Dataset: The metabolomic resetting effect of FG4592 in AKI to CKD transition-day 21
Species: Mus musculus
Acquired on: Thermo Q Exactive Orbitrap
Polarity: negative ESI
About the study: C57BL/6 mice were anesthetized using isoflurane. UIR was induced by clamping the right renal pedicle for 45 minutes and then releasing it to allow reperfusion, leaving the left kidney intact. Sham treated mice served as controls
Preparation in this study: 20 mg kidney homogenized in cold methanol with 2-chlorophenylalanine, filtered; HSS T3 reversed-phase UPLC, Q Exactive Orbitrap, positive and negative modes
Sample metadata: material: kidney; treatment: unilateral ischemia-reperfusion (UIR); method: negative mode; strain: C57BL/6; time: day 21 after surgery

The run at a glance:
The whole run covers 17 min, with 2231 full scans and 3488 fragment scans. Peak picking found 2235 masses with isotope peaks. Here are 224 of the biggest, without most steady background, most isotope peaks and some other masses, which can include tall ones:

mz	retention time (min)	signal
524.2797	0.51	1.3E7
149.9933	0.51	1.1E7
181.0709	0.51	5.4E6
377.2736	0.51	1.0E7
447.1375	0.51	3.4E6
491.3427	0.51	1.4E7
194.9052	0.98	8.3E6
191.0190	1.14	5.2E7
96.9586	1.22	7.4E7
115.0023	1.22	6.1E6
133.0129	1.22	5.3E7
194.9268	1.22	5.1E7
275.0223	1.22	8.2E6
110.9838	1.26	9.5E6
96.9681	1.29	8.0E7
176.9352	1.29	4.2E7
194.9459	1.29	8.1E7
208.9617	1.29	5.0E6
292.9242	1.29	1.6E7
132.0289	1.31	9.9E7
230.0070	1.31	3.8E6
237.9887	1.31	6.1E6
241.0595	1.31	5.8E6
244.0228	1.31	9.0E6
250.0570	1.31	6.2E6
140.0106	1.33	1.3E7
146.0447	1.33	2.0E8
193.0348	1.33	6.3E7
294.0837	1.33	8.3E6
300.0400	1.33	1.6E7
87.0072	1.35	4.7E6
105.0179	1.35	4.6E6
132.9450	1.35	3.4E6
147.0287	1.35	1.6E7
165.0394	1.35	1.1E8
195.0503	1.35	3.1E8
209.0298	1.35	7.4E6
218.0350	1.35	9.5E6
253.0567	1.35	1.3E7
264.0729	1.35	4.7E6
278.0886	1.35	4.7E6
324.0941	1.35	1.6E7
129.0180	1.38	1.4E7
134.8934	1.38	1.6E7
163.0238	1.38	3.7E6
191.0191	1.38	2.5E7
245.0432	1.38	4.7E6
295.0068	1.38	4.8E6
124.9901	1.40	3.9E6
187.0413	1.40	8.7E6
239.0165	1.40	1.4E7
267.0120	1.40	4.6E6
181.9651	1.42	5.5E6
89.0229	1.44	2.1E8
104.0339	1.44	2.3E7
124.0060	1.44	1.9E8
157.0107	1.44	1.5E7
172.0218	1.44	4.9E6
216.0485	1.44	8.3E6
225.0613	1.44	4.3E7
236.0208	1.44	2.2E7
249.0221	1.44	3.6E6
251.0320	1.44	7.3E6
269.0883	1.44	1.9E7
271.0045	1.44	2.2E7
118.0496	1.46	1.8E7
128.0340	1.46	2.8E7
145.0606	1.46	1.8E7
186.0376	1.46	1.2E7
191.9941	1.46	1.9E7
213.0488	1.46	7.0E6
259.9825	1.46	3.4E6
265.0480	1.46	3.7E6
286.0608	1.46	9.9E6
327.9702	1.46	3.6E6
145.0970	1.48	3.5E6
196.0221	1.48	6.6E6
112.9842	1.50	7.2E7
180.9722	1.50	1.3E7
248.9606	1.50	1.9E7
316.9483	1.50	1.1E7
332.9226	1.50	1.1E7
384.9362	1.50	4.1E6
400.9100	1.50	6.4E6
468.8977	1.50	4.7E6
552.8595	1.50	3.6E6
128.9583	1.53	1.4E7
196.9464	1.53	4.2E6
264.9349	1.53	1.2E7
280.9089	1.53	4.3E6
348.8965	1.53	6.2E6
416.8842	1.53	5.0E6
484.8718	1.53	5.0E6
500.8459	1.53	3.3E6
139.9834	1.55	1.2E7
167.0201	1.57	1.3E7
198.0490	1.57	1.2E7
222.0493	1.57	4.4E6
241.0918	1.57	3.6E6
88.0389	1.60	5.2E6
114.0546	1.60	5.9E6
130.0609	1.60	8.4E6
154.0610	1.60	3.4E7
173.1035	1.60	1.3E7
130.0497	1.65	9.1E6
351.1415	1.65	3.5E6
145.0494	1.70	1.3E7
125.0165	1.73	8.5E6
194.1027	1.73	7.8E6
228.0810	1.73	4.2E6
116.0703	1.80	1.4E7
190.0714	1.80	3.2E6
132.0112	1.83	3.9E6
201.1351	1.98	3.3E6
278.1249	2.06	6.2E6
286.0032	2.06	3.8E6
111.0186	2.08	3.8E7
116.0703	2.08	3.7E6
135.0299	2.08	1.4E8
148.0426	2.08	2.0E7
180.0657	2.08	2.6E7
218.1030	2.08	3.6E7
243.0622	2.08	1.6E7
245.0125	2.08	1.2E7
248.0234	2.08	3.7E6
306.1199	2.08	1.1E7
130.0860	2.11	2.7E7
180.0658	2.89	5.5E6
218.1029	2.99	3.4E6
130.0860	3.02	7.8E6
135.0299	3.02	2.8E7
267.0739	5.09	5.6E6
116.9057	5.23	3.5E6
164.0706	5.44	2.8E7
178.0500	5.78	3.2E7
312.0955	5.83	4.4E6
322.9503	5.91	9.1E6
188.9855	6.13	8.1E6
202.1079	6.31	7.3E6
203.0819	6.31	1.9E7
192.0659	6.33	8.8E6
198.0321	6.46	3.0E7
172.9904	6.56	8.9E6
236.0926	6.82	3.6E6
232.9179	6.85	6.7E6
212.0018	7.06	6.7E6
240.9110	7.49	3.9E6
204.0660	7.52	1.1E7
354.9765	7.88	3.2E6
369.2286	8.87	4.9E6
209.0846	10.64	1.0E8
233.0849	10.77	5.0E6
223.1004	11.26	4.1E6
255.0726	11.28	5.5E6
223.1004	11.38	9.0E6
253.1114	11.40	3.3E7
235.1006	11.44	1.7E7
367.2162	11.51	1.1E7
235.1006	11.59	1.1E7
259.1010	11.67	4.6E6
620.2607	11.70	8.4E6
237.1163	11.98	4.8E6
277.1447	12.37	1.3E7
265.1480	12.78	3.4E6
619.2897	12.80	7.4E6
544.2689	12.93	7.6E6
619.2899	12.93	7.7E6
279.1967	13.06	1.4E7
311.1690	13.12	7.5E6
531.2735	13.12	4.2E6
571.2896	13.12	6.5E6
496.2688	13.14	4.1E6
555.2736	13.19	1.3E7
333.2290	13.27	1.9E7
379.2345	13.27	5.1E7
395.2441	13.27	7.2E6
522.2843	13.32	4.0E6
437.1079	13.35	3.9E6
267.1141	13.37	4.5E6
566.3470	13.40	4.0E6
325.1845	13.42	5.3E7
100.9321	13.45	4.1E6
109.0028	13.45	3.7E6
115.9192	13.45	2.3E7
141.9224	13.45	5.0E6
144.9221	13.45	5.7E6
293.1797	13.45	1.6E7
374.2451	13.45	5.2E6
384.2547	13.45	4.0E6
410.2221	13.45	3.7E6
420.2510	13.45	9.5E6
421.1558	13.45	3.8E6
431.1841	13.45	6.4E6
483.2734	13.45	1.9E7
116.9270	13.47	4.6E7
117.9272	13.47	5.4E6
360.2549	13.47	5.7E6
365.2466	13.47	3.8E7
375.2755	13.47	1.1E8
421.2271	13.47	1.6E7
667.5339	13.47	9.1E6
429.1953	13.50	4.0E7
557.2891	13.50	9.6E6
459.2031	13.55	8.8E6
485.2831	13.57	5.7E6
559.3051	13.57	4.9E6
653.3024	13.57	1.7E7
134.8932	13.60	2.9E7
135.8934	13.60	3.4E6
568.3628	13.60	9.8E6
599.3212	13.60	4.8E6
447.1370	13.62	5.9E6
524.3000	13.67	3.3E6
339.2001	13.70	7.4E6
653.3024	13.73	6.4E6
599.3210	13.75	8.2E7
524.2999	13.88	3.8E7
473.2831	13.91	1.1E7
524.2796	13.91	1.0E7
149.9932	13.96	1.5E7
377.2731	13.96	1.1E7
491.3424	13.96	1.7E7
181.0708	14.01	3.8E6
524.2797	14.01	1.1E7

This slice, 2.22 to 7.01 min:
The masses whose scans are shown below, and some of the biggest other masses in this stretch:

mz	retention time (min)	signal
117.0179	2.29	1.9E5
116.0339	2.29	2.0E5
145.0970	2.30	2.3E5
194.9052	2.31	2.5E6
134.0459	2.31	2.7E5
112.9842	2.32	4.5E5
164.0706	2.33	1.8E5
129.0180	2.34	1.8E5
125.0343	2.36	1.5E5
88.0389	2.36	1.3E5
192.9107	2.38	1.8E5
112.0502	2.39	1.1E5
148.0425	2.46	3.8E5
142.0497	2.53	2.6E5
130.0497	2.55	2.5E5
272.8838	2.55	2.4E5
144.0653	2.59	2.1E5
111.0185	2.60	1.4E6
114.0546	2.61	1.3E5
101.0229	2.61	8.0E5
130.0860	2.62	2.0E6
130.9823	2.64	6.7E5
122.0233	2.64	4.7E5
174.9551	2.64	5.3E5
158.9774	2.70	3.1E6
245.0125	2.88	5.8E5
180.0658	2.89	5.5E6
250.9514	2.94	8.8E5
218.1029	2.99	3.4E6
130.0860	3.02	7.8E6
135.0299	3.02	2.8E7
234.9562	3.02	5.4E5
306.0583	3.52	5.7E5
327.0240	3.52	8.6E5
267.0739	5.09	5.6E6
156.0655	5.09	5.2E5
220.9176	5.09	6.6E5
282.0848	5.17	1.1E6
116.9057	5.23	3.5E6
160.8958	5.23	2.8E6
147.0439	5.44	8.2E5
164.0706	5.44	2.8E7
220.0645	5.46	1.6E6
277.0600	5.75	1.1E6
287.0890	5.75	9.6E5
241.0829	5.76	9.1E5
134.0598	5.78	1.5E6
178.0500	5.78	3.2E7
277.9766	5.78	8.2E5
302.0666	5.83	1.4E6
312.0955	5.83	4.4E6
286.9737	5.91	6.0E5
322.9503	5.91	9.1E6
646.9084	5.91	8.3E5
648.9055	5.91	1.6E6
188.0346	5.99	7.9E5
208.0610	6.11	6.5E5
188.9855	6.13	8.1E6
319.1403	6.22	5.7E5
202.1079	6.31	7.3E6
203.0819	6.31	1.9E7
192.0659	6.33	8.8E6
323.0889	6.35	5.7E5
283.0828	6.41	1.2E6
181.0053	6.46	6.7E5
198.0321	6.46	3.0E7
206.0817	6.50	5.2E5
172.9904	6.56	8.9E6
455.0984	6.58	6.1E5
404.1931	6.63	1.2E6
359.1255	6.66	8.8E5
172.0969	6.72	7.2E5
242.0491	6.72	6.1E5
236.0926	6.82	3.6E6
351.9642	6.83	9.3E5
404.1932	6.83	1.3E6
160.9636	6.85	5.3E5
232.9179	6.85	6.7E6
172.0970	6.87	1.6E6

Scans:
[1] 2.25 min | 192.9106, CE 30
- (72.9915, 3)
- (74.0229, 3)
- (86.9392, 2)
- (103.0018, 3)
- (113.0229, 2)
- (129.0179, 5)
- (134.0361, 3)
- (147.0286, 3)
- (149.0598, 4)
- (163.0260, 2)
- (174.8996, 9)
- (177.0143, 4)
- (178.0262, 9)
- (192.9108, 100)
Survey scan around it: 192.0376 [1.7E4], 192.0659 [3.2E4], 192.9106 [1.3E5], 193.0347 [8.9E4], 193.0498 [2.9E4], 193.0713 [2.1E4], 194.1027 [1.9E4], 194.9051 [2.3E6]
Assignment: Mass differences fit H2O to 174.8996. Formula: undetermined. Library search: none. The spectrum may be mixed.

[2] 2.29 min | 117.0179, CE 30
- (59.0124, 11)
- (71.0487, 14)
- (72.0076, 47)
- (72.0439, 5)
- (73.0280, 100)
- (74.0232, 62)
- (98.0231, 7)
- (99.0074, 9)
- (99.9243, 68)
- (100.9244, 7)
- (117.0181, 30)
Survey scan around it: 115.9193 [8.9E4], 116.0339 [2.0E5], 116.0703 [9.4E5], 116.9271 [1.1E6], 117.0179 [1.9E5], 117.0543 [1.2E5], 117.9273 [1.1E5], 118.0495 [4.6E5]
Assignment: Mass differences fit CO2 to 73.0280. By mass alone: 73.0280 C3H5O2-, 72.0076 C2H2NO2-, 59.0124 C2H3O2-. Formula: undetermined. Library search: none. The spectrum may be mixed.

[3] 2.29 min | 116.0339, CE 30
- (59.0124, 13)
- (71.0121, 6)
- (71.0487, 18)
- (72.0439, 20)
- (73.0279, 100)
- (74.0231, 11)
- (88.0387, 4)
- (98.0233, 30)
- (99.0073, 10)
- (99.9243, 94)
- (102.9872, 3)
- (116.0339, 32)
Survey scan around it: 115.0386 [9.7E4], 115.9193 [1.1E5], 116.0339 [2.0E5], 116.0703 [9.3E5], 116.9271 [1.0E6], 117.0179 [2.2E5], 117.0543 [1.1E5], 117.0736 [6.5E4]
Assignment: Mass differences fit H2O to 98.0233, HNCO to 73.0279. Ion C4H6NO3-, likely [M-H]- of C4H7NO3; structure open. A better scan would help confirm this. Estimated probability 0.91. The spectrum may be mixed.
Possible structures for C4H7NO3 [M-H]- (probability): Succinamic acid, NC(=O)CCC(=O)O: 0.44; 3-amino-2-methyl-3-oxopropanoic acid, CC(C(N)=O)C(=O)O: 0.05; not listed: 0.51

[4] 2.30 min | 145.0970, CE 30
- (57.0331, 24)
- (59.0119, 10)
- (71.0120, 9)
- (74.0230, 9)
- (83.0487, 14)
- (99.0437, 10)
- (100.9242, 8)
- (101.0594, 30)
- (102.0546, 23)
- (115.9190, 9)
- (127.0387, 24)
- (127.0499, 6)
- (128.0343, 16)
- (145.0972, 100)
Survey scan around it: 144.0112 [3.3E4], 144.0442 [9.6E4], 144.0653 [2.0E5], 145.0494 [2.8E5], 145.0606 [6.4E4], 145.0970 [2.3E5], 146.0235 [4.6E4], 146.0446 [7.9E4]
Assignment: Ion C6H13N2O2-, likely [M-H]- of C6H14N2O2; structure open. Estimated probability 0.83. The spectrum may be mixed.

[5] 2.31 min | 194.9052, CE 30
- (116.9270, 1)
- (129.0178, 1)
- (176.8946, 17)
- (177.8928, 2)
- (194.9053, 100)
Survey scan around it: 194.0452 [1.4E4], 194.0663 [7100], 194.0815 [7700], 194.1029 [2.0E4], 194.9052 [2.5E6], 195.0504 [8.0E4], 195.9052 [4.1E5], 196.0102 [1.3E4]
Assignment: Reads as inorganic or metal-containing ion. Estimated probability 0.80.

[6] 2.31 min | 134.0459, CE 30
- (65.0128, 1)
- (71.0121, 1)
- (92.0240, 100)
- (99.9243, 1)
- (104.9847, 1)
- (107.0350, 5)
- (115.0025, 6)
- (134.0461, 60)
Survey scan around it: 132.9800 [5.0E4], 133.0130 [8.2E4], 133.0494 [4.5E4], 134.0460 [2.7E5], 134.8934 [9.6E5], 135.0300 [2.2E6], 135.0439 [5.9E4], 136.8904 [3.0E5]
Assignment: Composition C5H4N5-; not identified further. A better scan would help confirm this. Estimated probability 0.92.

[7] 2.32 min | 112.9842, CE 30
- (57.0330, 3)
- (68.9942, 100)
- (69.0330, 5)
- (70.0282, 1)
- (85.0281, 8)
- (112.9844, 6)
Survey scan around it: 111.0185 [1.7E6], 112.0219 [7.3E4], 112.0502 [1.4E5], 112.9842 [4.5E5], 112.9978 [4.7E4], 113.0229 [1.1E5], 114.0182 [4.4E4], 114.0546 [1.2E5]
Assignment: Mass differences fit CO2 to 68.9942. [M-H]- of C2HF3O2, probably Trifluoroacetic acid, O=C(O)C(F)(F)F. Estimated probability 0.82. Likely class: Carboxylic acids and derivatives.
Possible structures for C2HF3O2 [M-H]- (probability): Trifluoroacetic acid, O=C(O)C(F)(F)F: 0.82; not listed: 0.18

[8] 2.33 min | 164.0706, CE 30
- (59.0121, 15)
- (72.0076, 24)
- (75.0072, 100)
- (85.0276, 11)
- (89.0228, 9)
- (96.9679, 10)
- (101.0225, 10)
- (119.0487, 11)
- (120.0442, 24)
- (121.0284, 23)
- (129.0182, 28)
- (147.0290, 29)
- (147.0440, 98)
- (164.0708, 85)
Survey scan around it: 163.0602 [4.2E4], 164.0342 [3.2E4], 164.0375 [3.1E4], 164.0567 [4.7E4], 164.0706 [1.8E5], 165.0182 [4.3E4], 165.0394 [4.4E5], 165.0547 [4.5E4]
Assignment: Mass differences fit NH3 to 147.0440, CH3NO to 119.0487. Peaks explained: 147.0440 C9H7O2-, 72.0076 C2H2NO2-. Composition C9H10NO2-; not identified further. Estimated probability 1.00. Likely class: Carboxylic acids and derivatives.

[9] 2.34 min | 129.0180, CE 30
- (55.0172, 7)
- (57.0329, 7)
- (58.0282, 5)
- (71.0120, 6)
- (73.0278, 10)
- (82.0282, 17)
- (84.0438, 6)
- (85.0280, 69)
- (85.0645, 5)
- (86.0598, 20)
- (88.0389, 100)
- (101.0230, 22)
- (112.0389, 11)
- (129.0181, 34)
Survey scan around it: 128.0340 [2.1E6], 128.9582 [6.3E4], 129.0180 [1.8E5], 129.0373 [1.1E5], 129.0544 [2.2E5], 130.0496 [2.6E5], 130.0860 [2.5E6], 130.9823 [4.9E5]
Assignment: Mass differences fit CO2 to 85.0280. Ion C5H5O4-, likely [M-H]- of C5H6O4; structure open. The spectrum may be mixed.

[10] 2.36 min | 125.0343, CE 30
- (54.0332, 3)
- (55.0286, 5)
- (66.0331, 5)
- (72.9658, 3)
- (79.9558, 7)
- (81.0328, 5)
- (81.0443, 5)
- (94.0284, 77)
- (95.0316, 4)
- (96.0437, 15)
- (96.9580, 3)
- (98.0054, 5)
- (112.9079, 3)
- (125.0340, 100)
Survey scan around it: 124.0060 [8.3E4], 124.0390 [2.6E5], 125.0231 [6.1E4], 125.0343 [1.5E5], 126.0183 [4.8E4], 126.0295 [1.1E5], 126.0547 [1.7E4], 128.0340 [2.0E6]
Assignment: Ion C5H5N2O2-, likely [M-H]- of C5H6N2O2; structure open.

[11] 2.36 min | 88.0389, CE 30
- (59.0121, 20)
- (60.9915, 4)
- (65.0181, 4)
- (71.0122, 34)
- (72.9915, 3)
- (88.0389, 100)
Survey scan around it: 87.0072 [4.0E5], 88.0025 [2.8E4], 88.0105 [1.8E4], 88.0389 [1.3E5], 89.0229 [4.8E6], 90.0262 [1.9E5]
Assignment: Mass differences fit NH3 to 71.0122. By mass alone: 71.0122 C3H3O2-, 59.0121 C2H3O2-. Candidate ion formulas, none certain: C3H6NO2- 0.76. The first would be C3H7NO2 as [M-H]-. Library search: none.

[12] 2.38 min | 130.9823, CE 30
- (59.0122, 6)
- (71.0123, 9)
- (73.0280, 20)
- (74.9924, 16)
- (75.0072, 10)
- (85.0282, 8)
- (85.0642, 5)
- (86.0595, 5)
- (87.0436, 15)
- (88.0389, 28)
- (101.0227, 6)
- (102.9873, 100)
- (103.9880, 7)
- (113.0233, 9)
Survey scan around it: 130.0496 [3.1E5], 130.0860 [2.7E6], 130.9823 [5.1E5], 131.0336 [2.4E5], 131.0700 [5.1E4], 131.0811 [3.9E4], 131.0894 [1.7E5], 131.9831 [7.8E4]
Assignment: Mass differences fit CO to 102.9873. Formula: undetermined. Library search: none. The spectrum may be mixed.

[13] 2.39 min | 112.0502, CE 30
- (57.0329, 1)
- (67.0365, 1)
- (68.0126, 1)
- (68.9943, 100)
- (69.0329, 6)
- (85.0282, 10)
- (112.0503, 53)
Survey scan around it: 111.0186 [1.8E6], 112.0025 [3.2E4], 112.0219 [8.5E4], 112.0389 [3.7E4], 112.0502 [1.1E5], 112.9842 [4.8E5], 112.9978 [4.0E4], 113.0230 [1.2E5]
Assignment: Best ion formula, uncertain: C4H6N3O-. The spectrum may be mixed.

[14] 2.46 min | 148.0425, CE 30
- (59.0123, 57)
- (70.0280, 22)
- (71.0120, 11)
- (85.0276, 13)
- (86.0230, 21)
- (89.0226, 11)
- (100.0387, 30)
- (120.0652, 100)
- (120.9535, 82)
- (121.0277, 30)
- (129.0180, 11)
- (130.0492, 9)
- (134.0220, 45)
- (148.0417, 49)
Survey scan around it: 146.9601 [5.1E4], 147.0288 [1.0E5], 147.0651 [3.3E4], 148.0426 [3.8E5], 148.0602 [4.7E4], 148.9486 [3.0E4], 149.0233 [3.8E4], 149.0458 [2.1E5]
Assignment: Mass differences fit CH4S to 100.0387. By mass alone: 86.0230 C3H4NO2-, 71.0120 C3H3O2-, 70.0280 C3H4NO-, 59.0123 C2H3O2-. Formula: undetermined. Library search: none.

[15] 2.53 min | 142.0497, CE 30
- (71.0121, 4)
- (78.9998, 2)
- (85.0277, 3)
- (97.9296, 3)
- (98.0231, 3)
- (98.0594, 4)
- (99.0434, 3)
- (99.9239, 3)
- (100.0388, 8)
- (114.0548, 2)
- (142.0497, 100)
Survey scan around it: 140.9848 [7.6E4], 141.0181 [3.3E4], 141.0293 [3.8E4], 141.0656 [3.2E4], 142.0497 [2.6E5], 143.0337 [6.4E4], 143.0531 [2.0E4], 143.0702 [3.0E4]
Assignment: Mass differences fit CO to 114.0548, C2H2O to 100.0388, HNCO to 99.0434, CO2 to 98.0594. Ion C6H8NO3-, likely [M-H]- of C6H9NO3; structure open. Estimated probability 0.80.

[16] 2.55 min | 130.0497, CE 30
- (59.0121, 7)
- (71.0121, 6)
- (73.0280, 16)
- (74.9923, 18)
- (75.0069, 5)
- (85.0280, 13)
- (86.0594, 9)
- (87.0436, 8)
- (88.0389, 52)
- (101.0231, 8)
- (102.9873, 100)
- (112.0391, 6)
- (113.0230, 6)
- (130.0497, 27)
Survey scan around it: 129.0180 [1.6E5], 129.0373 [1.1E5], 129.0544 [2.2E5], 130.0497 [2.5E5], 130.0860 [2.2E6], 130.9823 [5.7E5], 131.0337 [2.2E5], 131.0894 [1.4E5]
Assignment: Mass differences fit C2H2O to 88.0389. Ion C5H8NO3-, likely [M-H]- of C5H9NO3; structure open. The spectrum may be mixed.

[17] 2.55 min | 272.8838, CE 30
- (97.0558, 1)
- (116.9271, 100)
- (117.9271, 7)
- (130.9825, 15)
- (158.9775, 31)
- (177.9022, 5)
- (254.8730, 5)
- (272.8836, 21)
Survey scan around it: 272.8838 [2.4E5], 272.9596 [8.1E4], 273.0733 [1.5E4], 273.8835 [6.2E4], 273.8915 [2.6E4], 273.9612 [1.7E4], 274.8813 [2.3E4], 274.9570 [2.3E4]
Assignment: Reads as inorganic or metal-containing ion. Estimated probability 0.80.

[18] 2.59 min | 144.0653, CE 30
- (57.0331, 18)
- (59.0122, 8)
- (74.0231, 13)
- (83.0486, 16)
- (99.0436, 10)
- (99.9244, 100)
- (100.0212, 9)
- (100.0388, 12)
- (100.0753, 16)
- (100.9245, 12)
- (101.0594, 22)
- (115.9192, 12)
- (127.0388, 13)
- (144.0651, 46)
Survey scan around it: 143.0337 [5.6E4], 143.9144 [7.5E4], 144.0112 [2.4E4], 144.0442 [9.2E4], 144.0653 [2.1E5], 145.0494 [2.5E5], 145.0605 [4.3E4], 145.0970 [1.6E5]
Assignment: Mass differences fit NH3 to 127.0388, HNCO to 101.0594, CO2 to 100.0753, CH3NO to 99.0436. Composition C6H10NO3-; not identified further.

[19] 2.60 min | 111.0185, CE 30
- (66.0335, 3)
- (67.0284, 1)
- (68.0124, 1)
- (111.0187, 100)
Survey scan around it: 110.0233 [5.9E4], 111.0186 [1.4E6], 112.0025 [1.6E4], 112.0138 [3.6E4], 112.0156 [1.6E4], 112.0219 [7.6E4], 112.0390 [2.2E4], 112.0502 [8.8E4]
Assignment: Mass differences fit HNCO to 68.0124, CO2 to 67.0284. Ion C4H3N2O2-, likely [M-H]- of C4H4N2O2; structure open.

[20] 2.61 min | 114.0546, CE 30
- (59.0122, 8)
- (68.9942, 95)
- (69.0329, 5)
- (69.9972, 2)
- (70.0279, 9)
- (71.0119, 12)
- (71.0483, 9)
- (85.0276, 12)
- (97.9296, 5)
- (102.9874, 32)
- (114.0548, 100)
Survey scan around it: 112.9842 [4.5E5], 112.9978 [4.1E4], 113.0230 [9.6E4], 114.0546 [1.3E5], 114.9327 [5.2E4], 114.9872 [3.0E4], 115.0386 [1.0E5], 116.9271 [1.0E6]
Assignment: Ion C5H8NO2-, likely [M-H]- of C5H9NO2; structure open.

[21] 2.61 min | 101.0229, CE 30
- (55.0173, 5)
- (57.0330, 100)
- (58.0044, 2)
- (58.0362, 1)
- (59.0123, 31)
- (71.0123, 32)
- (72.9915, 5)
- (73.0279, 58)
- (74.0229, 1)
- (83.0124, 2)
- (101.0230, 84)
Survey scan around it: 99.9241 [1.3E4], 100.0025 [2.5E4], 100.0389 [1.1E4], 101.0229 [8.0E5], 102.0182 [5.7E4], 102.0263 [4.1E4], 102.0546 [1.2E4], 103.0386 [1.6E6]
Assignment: Mass differences fit CO to 73.0279, CH2O to 71.0123, C2H2O to 59.0123, CO2 to 57.0330. Composition C4H5O3-; not identified further. A better scan would help confirm this. Estimated probability 0.98.

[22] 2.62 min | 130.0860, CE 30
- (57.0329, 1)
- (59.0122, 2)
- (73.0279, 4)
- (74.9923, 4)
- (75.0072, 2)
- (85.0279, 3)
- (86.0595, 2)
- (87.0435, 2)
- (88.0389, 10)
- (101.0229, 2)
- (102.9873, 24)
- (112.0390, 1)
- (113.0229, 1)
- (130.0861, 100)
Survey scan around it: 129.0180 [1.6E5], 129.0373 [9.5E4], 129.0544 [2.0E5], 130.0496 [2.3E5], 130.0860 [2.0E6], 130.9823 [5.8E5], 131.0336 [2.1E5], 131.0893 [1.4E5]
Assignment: Mass differences fit C3H6 to 88.0389, C2H7N to 85.0279. Assigned ions: 88.0389 C3H6NO2-, 87.0435 C4H7O2-, 85.0279 C4H5O2-, 73.0279 C3H5O2-. Ion C6H12NO2-, likely [M-H]- of C6H13NO2; structure open.

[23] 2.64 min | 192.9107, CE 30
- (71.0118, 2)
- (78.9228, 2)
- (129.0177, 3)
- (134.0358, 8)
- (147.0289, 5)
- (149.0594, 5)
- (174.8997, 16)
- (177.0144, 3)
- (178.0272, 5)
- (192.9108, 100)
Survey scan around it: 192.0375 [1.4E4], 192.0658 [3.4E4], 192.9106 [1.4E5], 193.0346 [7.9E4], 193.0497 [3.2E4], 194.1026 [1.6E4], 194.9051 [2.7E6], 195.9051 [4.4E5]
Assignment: Mass differences fit H2O to 174.8997. Formula: undetermined. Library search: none.

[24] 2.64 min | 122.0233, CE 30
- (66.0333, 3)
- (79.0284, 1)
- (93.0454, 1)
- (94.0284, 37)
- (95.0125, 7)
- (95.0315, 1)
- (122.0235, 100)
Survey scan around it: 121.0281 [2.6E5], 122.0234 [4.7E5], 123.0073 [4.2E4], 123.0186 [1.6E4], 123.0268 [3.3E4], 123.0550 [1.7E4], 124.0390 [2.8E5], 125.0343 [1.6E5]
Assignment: Mass differences fit HCN to 95.0125, CO to 94.0284. Peaks explained: 95.0125 C5H3O2-, 94.0284 C5H4NO-. Ion C6H4NO2-, likely [M-H]- of C6H5NO2; structure open. Estimated probability 0.88.

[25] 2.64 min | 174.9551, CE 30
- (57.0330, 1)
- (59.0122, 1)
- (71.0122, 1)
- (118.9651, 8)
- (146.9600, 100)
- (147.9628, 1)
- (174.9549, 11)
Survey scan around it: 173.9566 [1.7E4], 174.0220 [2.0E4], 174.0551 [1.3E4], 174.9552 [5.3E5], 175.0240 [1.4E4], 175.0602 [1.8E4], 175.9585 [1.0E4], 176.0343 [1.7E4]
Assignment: Reads as inorganic or metal-containing ion. Estimated probability 0.80.

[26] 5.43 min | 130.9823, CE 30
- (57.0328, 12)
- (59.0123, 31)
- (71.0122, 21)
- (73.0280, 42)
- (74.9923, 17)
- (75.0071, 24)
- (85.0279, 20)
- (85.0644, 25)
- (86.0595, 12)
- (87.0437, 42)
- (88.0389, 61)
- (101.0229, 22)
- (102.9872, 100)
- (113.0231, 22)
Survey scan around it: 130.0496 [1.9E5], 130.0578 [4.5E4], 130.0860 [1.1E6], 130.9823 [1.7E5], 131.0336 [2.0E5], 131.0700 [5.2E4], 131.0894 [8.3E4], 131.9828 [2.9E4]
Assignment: Mass differences fit CO to 102.9872. Formula: undetermined. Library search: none. The spectrum may be mixed.

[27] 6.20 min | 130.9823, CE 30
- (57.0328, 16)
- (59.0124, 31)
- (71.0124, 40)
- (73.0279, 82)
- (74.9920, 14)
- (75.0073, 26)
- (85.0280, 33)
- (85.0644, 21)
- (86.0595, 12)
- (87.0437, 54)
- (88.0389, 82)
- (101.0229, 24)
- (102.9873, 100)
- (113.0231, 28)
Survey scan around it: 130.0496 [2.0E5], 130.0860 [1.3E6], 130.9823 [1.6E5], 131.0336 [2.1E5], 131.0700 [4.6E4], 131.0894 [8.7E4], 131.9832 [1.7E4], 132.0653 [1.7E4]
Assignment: Mass differences fit CO to 102.9873. Formula: undetermined. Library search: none. The spectrum may be mixed.

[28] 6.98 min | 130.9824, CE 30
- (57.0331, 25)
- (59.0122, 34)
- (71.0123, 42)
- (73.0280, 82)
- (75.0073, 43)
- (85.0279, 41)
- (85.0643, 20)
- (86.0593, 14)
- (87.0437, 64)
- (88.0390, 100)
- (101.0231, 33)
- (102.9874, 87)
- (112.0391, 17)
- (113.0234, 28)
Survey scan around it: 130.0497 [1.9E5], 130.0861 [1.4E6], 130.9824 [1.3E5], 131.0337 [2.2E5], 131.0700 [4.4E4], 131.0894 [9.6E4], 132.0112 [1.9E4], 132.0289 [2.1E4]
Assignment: Mass differences fit CO to 102.9874. Formula: undetermined. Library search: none. The spectrum may be mixed.

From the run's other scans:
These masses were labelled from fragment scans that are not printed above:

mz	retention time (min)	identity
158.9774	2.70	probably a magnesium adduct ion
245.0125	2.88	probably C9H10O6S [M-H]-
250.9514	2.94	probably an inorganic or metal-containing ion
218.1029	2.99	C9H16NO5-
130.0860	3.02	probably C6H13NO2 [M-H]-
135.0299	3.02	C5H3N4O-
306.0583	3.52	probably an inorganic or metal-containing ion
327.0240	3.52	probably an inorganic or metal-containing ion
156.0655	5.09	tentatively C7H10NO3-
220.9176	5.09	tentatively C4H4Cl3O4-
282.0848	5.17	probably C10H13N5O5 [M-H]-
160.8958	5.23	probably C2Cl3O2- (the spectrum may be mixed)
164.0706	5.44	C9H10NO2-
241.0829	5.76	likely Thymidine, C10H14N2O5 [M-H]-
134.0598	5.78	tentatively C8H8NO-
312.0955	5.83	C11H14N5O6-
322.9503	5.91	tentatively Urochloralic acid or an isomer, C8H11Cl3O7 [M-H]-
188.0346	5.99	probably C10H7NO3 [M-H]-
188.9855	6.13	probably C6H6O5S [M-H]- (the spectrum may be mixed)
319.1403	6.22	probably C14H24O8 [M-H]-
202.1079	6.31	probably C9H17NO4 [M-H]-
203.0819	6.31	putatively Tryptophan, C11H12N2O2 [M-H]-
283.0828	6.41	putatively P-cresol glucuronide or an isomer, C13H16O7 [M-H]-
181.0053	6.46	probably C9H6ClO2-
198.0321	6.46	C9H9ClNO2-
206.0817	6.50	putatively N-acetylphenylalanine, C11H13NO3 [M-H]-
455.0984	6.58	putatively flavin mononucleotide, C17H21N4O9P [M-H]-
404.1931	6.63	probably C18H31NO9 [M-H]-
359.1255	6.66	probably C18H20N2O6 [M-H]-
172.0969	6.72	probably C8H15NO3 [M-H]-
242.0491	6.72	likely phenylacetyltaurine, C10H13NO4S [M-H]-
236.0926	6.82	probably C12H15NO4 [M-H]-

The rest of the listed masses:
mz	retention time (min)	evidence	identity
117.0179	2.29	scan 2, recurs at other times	not assigned (perhaps background, or a peak's tail)
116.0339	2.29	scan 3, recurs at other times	probably C4H7NO3 [M-H]- (the spectrum may be mixed) (perhaps background, or a peak's tail)
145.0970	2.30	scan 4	probably C6H14N2O2 [M-H]- (the spectrum may be mixed)
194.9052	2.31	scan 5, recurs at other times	probably an inorganic or metal-containing ion (perhaps background, or a peak's tail)
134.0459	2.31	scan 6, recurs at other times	probably C5H4N5- (perhaps background, or a peak's tail)
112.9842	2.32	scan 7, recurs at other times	likely Trifluoroacetic acid, C2HF3O2 [M-H]-, usually a lab contaminant (perhaps background, or a peak's tail)
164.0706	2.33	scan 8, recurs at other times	C9H10NO2- (perhaps background, or a peak's tail)
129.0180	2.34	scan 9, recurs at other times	probably C5H6O4 [M-H]- (the spectrum may be mixed) (perhaps background, or a peak's tail)
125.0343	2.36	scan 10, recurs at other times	probably C5H6N2O2 [M-H]- (perhaps background, or a peak's tail)
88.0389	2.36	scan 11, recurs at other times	not assigned (perhaps background, or a peak's tail)
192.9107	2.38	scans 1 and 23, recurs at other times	not assigned (perhaps background, or a peak's tail)
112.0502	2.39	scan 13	tentatively C4H6N3O- (the spectrum may be mixed)
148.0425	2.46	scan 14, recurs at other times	not assigned (perhaps background, or a peak's tail)
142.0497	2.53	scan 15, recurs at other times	probably C6H9NO3 [M-H]- (perhaps background, or a peak's tail)
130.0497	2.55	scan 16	probably C5H9NO3 [M-H]- (the spectrum may be mixed)
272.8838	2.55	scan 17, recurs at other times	probably an inorganic or metal-containing ion (perhaps background, or a peak's tail)
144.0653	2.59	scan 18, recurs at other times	probably C6H10NO3- (perhaps background, or a peak's tail)
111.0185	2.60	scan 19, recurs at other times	probably C4H4N2O2 [M-H]- (perhaps background, or a peak's tail)
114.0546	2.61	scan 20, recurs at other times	probably C5H9NO2 [M-H]- (perhaps background, or a peak's tail)
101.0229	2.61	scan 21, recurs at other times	probably C4H5O3- (perhaps background, or a peak's tail)
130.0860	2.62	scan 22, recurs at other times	probably C6H13NO2 [M-H]- (perhaps background, or a peak's tail)
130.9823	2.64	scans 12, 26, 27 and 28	not assigned
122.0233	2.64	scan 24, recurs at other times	probably C6H5NO2 [M-H]- (perhaps background, or a peak's tail)
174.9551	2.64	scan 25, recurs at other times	probably an inorganic or metal-containing ion (perhaps background, or a peak's tail)
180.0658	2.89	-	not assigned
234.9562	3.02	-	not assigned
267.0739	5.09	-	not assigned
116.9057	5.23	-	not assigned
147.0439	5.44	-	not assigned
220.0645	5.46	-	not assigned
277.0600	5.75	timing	probably [M+Cl]- of the molecule that gives 241.0829 (likely Thymidine)
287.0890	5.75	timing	probably [M+HCOO]- of the molecule that gives 241.0829 (likely Thymidine)
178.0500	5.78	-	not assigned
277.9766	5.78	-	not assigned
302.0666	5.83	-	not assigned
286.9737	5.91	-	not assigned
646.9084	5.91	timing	probably [2M-H]- of the molecule that gives 322.9503 (tentatively Urochloralic acid or an isomer)
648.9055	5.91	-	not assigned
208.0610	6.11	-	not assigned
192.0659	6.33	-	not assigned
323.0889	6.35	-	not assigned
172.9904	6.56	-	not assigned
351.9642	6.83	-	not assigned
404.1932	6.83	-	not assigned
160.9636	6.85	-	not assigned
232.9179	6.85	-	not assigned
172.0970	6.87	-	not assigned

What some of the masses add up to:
- At 5.76 min, 3 masses probably come from one molecule, likely Thymidine (C10H14N2O5): 241.0829 [M-H]-, 287.0890 [M+HCOO]- and 277.0600 [M+Cl]-.
- At 5.91 min, 2 masses probably come from one molecule, tentatively Urochloralic acid or an isomer (C8H11Cl3O7): 322.9503 [M-H]- and 646.9084 [2M-H]-.